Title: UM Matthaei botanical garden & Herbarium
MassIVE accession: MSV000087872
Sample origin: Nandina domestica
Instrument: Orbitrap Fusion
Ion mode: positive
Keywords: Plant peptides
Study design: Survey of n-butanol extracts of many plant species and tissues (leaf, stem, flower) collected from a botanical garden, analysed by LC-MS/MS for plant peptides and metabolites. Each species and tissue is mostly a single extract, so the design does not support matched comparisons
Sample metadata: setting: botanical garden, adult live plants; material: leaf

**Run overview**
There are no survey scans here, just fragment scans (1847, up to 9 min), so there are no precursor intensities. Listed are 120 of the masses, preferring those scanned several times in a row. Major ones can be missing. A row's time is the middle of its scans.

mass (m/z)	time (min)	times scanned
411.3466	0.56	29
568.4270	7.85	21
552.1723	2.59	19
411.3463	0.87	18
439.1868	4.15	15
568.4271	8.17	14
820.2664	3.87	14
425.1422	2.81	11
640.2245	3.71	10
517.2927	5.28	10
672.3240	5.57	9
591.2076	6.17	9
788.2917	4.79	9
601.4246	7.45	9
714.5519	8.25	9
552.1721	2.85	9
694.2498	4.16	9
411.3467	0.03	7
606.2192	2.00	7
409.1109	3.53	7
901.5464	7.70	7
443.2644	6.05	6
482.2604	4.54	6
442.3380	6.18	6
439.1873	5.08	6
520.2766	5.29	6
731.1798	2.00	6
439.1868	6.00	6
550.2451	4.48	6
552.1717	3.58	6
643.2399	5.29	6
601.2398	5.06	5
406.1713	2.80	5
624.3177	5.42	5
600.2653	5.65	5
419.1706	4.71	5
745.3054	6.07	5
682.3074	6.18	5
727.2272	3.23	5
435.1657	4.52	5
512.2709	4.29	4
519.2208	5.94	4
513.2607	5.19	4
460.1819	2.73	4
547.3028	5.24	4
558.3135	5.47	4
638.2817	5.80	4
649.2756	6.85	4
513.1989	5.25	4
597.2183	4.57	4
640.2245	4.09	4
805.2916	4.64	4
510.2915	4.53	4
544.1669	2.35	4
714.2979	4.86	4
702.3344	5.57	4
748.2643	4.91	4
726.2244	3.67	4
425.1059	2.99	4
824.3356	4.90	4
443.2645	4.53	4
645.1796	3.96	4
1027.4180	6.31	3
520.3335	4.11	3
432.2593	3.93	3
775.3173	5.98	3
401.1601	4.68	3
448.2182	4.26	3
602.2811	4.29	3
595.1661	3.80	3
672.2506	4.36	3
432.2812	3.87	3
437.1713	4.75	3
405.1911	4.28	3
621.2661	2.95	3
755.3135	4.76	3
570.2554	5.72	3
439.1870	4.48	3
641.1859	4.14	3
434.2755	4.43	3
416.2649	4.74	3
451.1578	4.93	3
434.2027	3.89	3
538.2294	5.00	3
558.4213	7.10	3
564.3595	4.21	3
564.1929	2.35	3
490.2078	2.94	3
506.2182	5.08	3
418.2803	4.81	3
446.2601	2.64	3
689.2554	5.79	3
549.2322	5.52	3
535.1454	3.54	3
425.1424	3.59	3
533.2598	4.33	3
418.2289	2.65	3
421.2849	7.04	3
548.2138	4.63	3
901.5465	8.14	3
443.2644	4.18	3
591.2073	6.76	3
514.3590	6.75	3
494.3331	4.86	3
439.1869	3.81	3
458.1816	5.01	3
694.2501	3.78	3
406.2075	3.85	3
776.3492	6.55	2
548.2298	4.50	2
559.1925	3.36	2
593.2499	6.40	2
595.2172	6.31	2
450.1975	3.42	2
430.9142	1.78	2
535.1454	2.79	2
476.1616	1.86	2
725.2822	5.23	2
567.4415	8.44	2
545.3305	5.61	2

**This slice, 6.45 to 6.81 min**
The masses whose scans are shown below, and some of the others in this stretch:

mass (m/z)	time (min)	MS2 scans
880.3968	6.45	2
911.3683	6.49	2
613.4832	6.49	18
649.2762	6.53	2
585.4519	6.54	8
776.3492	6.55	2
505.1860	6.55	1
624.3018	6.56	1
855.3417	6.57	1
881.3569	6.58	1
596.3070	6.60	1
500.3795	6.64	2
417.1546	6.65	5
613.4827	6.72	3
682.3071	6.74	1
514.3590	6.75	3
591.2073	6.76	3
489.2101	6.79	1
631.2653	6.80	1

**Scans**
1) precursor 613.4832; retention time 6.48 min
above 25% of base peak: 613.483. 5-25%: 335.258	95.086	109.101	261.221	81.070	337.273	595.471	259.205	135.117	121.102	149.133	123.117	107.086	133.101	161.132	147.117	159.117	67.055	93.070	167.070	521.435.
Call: The ion is C39H65O5+. Estimated probability 1.00. Likely class: Glycerolipids.
Annotated peaks:
  613.483: C39H65O5+ (precursor)
  595.471: C39H63O4+
  521.435: C36H57O2+
  337.273: C21H37O3+
  335.258: C21H35O3+
  261.221: C18H29O+
  259.205: C18H27O+
  167.070: C9H11O3+
  161.132: C12H17+
  159.117: C12H15+
  149.133: C11H17+
  147.117: C11H15+
  135.117: C10H15+
  133.101: C10H13+
  123.117: C9H15+
  121.102: C9H13+
  109.101: C8H13+
  107.086: C8H11+
  95.086: C7H11+
  93.070: C7H9+
  81.070: C6H9+
  67.055: C5H7+

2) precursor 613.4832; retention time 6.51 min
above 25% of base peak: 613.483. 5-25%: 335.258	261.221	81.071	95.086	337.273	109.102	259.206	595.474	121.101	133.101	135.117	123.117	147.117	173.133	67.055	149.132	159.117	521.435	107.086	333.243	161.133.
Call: The ion is C39H65O5+. Estimated probability 1.00. Likely class: Glycerolipids.
Annotated peaks:
  613.483: C39H65O5+ (precursor)
  595.474: C39H63O4+
  521.435: C36H57O2+
  337.273: C21H37O3+
  335.258: C21H35O3+
  333.243: C21H33O3+
  261.221: C18H29O+
  259.206: C18H27O+
  173.133: C13H17+
  161.133: C12H17+
  159.117: C12H15+
  149.132: C11H17+
  147.117: C11H15+
  135.117: C10H15+
  133.101: C10H13+
  123.117: C9H15+
  121.101: C9H13+
  109.102: C8H13+
  107.086: C8H11+
  95.086: C7H11+
  81.071: C6H9+
  67.055: C5H7+

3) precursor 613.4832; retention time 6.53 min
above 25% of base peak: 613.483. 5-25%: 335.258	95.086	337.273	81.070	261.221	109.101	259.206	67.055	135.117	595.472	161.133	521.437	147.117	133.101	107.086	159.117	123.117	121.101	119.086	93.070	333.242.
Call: The ion is C39H65O5+. Estimated probability 1.00. Likely class: Glycerolipids.
Annotated peaks:
  613.483: C39H65O5+ (precursor)
  595.472: C39H63O4+
  521.437: C36H57O2+
  337.273: C21H37O3+
  335.258: C21H35O3+
  333.242: C21H33O3+
  261.221: C18H29O+
  259.206: C18H27O+
  161.133: C12H17+
  159.117: C12H15+
  147.117: C11H15+
  135.117: C10H15+
  133.101: C10H13+
  123.117: C9H15+
  121.101: C9H13+
  119.086: C9H11+
  109.101: C8H13+
  107.086: C8H11+
  95.086: C7H11+
  93.070: C7H9+
  81.070: C6H9+
  67.055: C5H7+

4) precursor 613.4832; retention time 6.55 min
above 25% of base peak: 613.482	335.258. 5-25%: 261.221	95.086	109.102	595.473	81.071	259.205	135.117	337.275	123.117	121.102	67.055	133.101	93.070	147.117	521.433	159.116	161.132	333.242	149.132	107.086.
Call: The ion is C39H65O5+. Estimated probability 1.00. Likely class: Glycerolipids.
Annotated peaks:
  613.482: C39H65O5+ (precursor)
  595.473: C39H63O4+
  521.433: C36H57O2+
  337.275: C21H37O3+
  335.258: C21H35O3+
  333.242: C21H33O3+
  261.221: C18H29O+
  259.205: C18H27O+
  161.132: C12H17+
  159.116: C12H15+
  149.132: C11H17+
  147.117: C11H15+
  135.117: C10H15+
  133.101: C10H13+
  123.117: C9H15+
  121.102: C9H13+
  109.102: C8H13+
  107.086: C8H11+
  95.086: C7H11+
  93.070: C7H9+
  81.071: C6H9+
  67.055: C5H7+

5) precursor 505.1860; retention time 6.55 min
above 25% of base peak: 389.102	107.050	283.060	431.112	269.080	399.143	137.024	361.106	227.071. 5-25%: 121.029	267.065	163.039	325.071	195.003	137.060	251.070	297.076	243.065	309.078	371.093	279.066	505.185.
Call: Ion formula probably C29H29O8+. Estimated probability 0.58.
Structure candidates for C29H28O8 [M+H]+, most likely first:
  COC(=O)CC(c1ccc(OC(C)C)c(OC)c1)c1c(O)ccc2c(=O)c(-c3ccc(O)cc3)coc12: 4%
  COC(=O)CC(c1ccc(OC)c(OC(C)C)c1)c1c(O)ccc2c(=O)c(-c3ccc(O)cc3)coc12: 4%
  C=CCCCCOC(=O)Oc1ccc(OC(=O)c2ccc(C(=O)Oc3ccc(OC)cc3)cc2C)cc1: 3%
  none of these: 89%
Annotated peaks:
  505.185: C29H29O8+ (precursor)
  431.112: C25H19O7+
  399.143: C22H23O7+
  389.102: C23H17O6+
  371.093: C23H15O5+
  361.106: C22H17O5+
  325.071: C18H13O6+
  309.078: C18H13O5+
  297.076: C17H13O5+
  283.060: C16H11O5+
  279.066: C17H11O4+
  269.080: C16H13O4+
  267.065: C16H11O4+
  251.070: C16H11O3+
  243.065: C14H11O4+
  227.071: C14H11O3+
  163.039: C9H7O3+
  137.060: C8H9O2+
  137.024: C7H5O3+
  121.029: C7H5O2+
  107.050: C7H7O+

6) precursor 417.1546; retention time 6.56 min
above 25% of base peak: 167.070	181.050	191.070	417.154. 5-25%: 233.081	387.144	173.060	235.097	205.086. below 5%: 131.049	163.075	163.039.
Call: The ion is C22H25O8+. Estimated probability 1.00. Likely class: Furanoid lignans.
Annotated peaks:
  417.154: C22H25O8+ (precursor)
  387.144: C21H23O7+
  235.097: C13H15O4+
  233.081: C13H13O4+
  205.086: C12H13O3+
  191.070: C11H11O3+
  181.050: C9H9O4+
  173.060: C11H9O2+
  167.070: C9H11O3+

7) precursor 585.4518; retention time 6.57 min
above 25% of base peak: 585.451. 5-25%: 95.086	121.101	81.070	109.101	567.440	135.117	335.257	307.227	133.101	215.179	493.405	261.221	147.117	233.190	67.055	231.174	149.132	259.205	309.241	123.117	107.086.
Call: The ion is C37H61O5+. Estimated probability 0.96.
Annotated peaks:
  585.451: C37H61O5+ (precursor)
  567.440: C37H59O4+
  493.405: C34H53O2+
  335.257: C21H35O3+
  309.241: C19H33O3+
  307.227: C19H31O3+
  261.221: C18H29O+
  259.205: C18H27O+
  233.190: C16H25O+
  231.174: C16H23O+
  215.179: C16H23+
  149.132: C11H17+
  147.117: C11H15+
  135.117: C10H15+
  133.101: C10H13+
  123.117: C9H15+
  121.101: C9H13+
  109.101: C8H13+
  107.086: C8H11+
  95.086: C7H11+
  81.070: C6H9+
  67.055: C5H7+

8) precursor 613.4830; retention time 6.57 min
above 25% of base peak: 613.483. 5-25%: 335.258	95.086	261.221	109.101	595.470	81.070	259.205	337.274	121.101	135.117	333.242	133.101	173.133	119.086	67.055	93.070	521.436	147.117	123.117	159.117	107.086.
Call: The ion is C39H65O5+. Estimated probability 1.00. Likely class: Glycerolipids.
Annotated peaks:
  613.483: C39H65O5+ (precursor)
  595.470: C39H63O4+
  521.436: C36H57O2+
  337.274: C21H37O3+
  335.258: C21H35O3+
  333.242: C21H33O3+
  261.221: C18H29O+
  259.205: C18H27O+
  173.133: C13H17+
  159.117: C12H15+
  147.117: C11H15+
  135.117: C10H15+
  133.101: C10H13+
  123.117: C9H15+
  121.101: C9H13+
  119.086: C9H11+
  109.101: C8H13+
  107.086: C8H11+
  95.086: C7H11+
  93.070: C7H9+
  81.070: C6H9+
  67.055: C5H7+

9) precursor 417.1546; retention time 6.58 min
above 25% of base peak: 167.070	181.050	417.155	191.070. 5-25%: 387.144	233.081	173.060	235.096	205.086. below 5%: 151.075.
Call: The ion is C22H25O8+. Estimated probability 1.00. Likely class: Furanoid lignans.
Annotated peaks:
  417.155: C22H25O8+ (precursor)
  387.144: C21H23O7+
  235.096: C13H15O4+
  233.081: C13H13O4+
  205.086: C12H13O3+
  191.070: C11H11O3+
  181.050: C9H9O4+
  173.060: C11H9O2+
  167.070: C9H11O3+

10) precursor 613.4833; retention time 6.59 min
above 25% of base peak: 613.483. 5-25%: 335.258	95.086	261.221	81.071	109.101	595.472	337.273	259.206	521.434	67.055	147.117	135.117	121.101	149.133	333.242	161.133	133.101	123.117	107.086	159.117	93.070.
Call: The ion is C39H65O5+. Estimated probability 1.00. Likely class: Glycerolipids.
Annotated peaks:
  613.483: C39H65O5+ (precursor)
  595.472: C39H63O4+
  521.434: C36H57O2+
  337.273: C21H37O3+
  335.258: C21H35O3+
  333.242: C21H33O3+
  261.221: C18H29O+
  259.206: C18H27O+
  161.133: C12H17+
  159.117: C12H15+
  149.133: C11H17+
  147.117: C11H15+
  135.117: C10H15+
  133.101: C10H13+
  123.117: C9H15+
  121.101: C9H13+
  109.101: C8H13+
  107.086: C8H11+
  95.086: C7H11+
  93.070: C7H9+
  81.071: C6H9+
  67.055: C5H7+

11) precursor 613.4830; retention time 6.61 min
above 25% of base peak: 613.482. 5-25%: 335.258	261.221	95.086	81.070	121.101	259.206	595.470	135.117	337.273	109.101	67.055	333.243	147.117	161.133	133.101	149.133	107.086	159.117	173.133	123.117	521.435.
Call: The ion is C39H65O5+. Estimated probability 1.00. Likely class: Glycerolipids.
Annotated peaks:
  613.482: C39H65O5+ (precursor)
  595.470: C39H63O4+
  521.435: C36H57O2+
  337.273: C21H37O3+
  335.258: C21H35O3+
  333.243: C21H33O3+
  261.221: C18H29O+
  259.206: C18H27O+
  173.133: C13H17+
  161.133: C12H17+
  159.117: C12H15+
  149.133: C11H17+
  147.117: C11H15+
  135.117: C10H15+
  133.101: C10H13+
  123.117: C9H15+
  121.101: C9H13+
  109.101: C8H13+
  107.086: C8H11+
  95.086: C7H11+
  81.070: C6H9+
  67.055: C5H7+

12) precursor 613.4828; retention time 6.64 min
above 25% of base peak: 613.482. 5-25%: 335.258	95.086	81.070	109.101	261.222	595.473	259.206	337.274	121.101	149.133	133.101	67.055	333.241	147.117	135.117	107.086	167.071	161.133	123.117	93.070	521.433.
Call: The ion is C39H65O5+. Estimated probability 1.00. Likely class: Glycerolipids.
Annotated peaks:
  613.482: C39H65O5+ (precursor)
  595.473: C39H63O4+
  337.274: C21H37O3+
  335.258: C21H35O3+
  333.241: C21H33O3+
  261.222: C18H29O+
  259.206: C18H27O+
  167.071: C9H11O3+
  161.133: C12H17+
  149.133: C11H17+
  147.117: C11H15+
  135.117: C10H15+
  133.101: C10H13+
  123.117: C9H15+
  121.101: C9H13+
  109.101: C8H13+
  107.086: C8H11+
  95.086: C7H11+
  93.070: C7H9+
  81.070: C6H9+
  67.055: C5H7+

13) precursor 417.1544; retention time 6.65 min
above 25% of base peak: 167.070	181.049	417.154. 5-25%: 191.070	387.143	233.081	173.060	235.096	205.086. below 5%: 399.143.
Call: The ion is C22H25O8+. Estimated probability 1.00. Likely class: Furanoid lignans.
Annotated peaks:
  417.154: C22H25O8+ (precursor)
  387.143: C21H23O7+
  235.096: C13H15O4+
  233.081: C13H13O4+
  205.086: C12H13O3+
  191.070: C11H11O3+
  181.049: C9H9O4+
  173.060: C11H9O2+
  167.070: C9H11O3+

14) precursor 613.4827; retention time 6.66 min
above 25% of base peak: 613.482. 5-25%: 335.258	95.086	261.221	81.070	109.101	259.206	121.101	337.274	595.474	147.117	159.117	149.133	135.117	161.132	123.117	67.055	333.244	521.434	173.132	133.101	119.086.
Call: The ion is C39H65O5+. Estimated probability 1.00. Likely class: Glycerolipids.
Annotated peaks:
  613.482: C39H65O5+ (precursor)
  595.474: C39H63O4+
  521.434: C36H57O2+
  337.274: C21H37O3+
  335.258: C21H35O3+
  333.244: C21H33O3+
  261.221: C18H29O+
  259.206: C18H27O+
  173.132: C13H17+
  161.132: C12H17+
  159.117: C12H15+
  149.133: C11H17+
  147.117: C11H15+
  135.117: C10H15+
  133.101: C10H13+
  123.117: C9H15+
  121.101: C9H13+
  119.086: C9H11+
  109.101: C8H13+
  95.086: C7H11+
  81.070: C6H9+
  67.055: C5H7+

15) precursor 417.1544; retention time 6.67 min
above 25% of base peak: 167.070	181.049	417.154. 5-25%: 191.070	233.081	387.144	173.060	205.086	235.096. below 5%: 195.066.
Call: The ion is C22H25O8+. Estimated probability 1.00. Likely class: Furanoid lignans.
Annotated peaks:
  417.154: C22H25O8+ (precursor)
  387.144: C21H23O7+
  235.096: C13H15O4+
  233.081: C13H13O4+
  205.086: C12H13O3+
  191.070: C11H11O3+
  181.049: C9H9O4+
  173.060: C11H9O2+
  167.070: C9H11O3+

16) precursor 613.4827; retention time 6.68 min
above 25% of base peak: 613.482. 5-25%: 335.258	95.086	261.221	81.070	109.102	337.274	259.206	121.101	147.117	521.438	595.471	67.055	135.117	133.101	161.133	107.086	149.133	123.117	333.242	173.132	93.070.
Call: The ion is C39H65O5+. Estimated probability 1.00. Likely class: Glycerolipids.
Annotated peaks:
  613.482: C39H65O5+ (precursor)
  595.471: C39H63O4+
  521.438: C36H57O2+
  337.274: C21H37O3+
  335.258: C21H35O3+
  333.242: C21H33O3+
  261.221: C18H29O+
  259.206: C18H27O+
  173.132: C13H17+
  161.133: C12H17+
  149.133: C11H17+
  147.117: C11H15+
  135.117: C10H15+
  133.101: C10H13+
  123.117: C9H15+
  121.101: C9H13+
  109.102: C8H13+
  107.086: C8H11+
  95.086: C7H11+
  93.070: C7H9+
  81.070: C6H9+
  67.055: C5H7+

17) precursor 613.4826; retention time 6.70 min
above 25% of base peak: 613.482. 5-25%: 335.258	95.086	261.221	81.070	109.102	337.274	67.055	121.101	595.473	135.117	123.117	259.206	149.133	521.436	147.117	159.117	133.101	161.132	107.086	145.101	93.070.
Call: The ion is C39H65O5+. Estimated probability 1.00. Likely class: Glycerolipids.
Annotated peaks:
  613.482: C39H65O5+ (precursor)
  595.473: C39H63O4+
  521.436: C36H57O2+
  337.274: C21H37O3+
  335.258: C21H35O3+
  261.221: C18H29O+
  259.206: C18H27O+
  161.132: C12H17+
  159.117: C12H15+
  149.133: C11H17+
  147.117: C11H15+
  145.101: C11H13+
  135.117: C10H15+
  133.101: C10H13+
  123.117: C9H15+
  121.101: C9H13+
  109.102: C8H13+
  107.086: C8H11+
  95.086: C7H11+
  93.070: C7H9+
  81.070: C6H9+
  67.055: C5H7+

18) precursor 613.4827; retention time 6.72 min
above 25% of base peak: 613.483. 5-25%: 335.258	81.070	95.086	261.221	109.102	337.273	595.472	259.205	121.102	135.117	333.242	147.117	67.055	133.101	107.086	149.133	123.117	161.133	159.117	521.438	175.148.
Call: The ion is C39H65O5+. Estimated probability 1.00. Likely class: Glycerolipids.
Annotated peaks:
  613.483: C39H65O5+ (precursor)
  595.472: C39H63O4+
  521.438: C36H57O2+
  337.273: C21H37O3+
  335.258: C21H35O3+
  333.242: C21H33O3+
  261.221: C18H29O+
  259.205: C18H27O+
  175.148: C13H19+
  161.133: C12H17+
  159.117: C12H15+
  149.133: C11H17+
  147.117: C11H15+
  135.117: C10H15+
  133.101: C10H13+
  123.117: C9H15+
  121.102: C9H13+
  109.102: C8H13+
  107.086: C8H11+
  95.086: C7H11+
  81.070: C6H9+
  67.055: C5H7+

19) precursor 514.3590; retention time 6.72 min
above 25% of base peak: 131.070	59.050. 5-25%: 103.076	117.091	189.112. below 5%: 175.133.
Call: Likely formula C24H48O10 ([M+NH4]+, ion C24H52NO10+). Estimated probability 0.98.
Structure candidates for C24H48O10 [M+NH4]+, most likely first:
  CC(O)COC(C)COC(C)COC(C)COC(C)COC(C)COC(C)COC(C)C(=O)O (in silico): 16%
  CC(O)COC(C)COC(C)COC(C)C(=O)OC(C)COC(C)COC(C)COC(C)CO: 8%
  CC(O)COC(C)COC(C)COC(C)COC(C)COC(C)COC(C)COCCC(=O)O: 4%
  none of these: 72%
Annotated peaks:
  189.112: C9H17O4+
  131.070: C6H11O3+
  117.091: C6H13O2+
  103.076: C5H11O2+
  59.050: C3H7O+

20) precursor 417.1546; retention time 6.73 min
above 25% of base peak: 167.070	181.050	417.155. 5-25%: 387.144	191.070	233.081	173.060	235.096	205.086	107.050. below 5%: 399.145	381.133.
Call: The ion is C22H25O8+. Estimated probability 1.00. Likely class: Furanoid lignans.
Annotated peaks:
  417.155: C22H25O8+ (precursor)
  387.144: C21H23O7+
  235.096: C13H15O4+
  233.081: C13H13O4+
  205.086: C12H13O3+
  191.070: C11H11O3+
  181.050: C9H9O4+
  173.060: C11H9O2+
  167.070: C9H11O3+
  107.050: C7H7O+

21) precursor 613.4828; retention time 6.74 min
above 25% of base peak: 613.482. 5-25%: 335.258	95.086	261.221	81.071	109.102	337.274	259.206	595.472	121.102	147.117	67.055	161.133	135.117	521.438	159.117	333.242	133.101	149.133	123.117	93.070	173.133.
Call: The ion is C39H65O5+. Estimated probability 1.00. Likely class: Glycerolipids.
Annotated peaks:
  613.482: C39H65O5+ (precursor)
  595.472: C39H63O4+
  521.438: C36H57O2+
  337.274: C21H37O3+
  335.258: C21H35O3+
  333.242: C21H33O3+
  261.221: C18H29O+
  259.206: C18H27O+
  173.133: C13H17+
  161.133: C12H17+
  159.117: C12H15+
  149.133: C11H17+
  147.117: C11H15+
  135.117: C10H15+
  133.101: C10H13+
  123.117: C9H15+
  121.102: C9H13+
  109.102: C8H13+
  95.086: C7H11+
  93.070: C7H9+
  81.071: C6H9+
  67.055: C5H7+

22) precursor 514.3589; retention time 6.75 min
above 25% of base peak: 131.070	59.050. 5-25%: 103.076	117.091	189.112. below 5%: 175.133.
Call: Likely formula C24H48O10 ([M+NH4]+, ion C24H52NO10+). Estimated probability 0.98.
Structure candidates for C24H48O10 [M+NH4]+, most likely first:
  CC(O)COC(C)COC(C)COC(C)COC(C)COC(C)COC(C)COC(C)C(=O)O (in silico): 16%
  CC(O)COC(C)COC(C)COC(C)C(=O)OC(C)COC(C)COC(C)COC(C)CO: 8%
  CC(O)COC(C)COC(C)COC(C)COC(C)COC(C)COC(C)COCCC(=O)O: 4%
  none of these: 72%
Annotated peaks:
  189.112: C9H17O4+
  131.070: C6H11O3+
  117.091: C6H13O2+
  103.076: C5H11O2+
  59.050: C3H7O+

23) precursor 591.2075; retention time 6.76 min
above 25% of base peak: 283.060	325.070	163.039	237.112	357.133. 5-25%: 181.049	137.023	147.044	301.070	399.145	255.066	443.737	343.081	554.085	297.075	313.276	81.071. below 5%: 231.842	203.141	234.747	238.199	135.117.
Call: Likely formula C29H34O13 ([M+H]+, ion C29H35O13+). Estimated probability 0.73.
Annotated peaks:
  399.145: C22H23O7+
  357.133: C20H21O6+
  343.081: C18H15O7+
  325.070: C18H13O6+
  301.070: C16H13O6+
  297.075: C17H13O5+
  283.060: C16H11O5+
  255.066: C15H11O4+
  237.112: C13H17O4+
  181.049: C9H9O4+
  163.039: C9H7O3+
  147.044: C9H7O2+
  137.023: C7H5O3+
  135.117: C10H15+
  81.071: C6H9+

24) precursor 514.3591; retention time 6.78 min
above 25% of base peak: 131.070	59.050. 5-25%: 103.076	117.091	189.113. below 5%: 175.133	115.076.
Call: Likely formula C24H48O10 ([M+NH4]+, ion C24H52NO10+). Estimated probability 0.98.
Structure candidates for C24H48O10 [M+NH4]+, most likely first:
  CC(O)COC(C)COC(C)COC(C)COC(C)COC(C)COC(C)COC(C)C(=O)O (in silico): 16%
  CC(O)COC(C)COC(C)COC(C)C(=O)OC(C)COC(C)COC(C)COC(C)CO: 8%
  CC(O)COC(C)COC(C)COC(C)COC(C)COC(C)COC(C)COCCC(=O)O: 4%
  none of these: 72%
Annotated peaks:
  189.113: C9H17O4+
  175.133: C9H19O3+
  131.070: C6H11O3+
  117.091: C6H13O2+
  103.076: C5H11O2+
  59.050: C3H7O+

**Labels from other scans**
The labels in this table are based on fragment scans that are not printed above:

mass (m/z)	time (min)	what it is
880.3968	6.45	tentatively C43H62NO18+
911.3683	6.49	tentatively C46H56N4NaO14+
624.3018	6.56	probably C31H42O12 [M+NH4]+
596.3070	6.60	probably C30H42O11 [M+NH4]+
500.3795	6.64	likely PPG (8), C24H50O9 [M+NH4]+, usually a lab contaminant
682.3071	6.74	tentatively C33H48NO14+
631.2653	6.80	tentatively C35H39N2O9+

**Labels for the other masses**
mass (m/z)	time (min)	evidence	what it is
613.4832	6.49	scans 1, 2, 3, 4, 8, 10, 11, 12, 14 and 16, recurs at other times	C39H65O5+ (perhaps background, or a peak's tail)
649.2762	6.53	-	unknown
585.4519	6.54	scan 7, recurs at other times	C37H61O5+ (perhaps background, or a peak's tail)
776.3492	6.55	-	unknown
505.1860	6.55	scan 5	tentatively C29H29O8+
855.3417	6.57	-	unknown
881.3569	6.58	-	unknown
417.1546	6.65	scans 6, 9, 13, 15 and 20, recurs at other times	C22H25O8+ (perhaps background, or a peak's tail)
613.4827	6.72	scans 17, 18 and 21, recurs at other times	C39H65O5+ (perhaps background, or a peak's tail)
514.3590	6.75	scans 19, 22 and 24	probably C24H48O10 [M+NH4]+
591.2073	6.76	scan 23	probably C29H34O13 [M+H]+
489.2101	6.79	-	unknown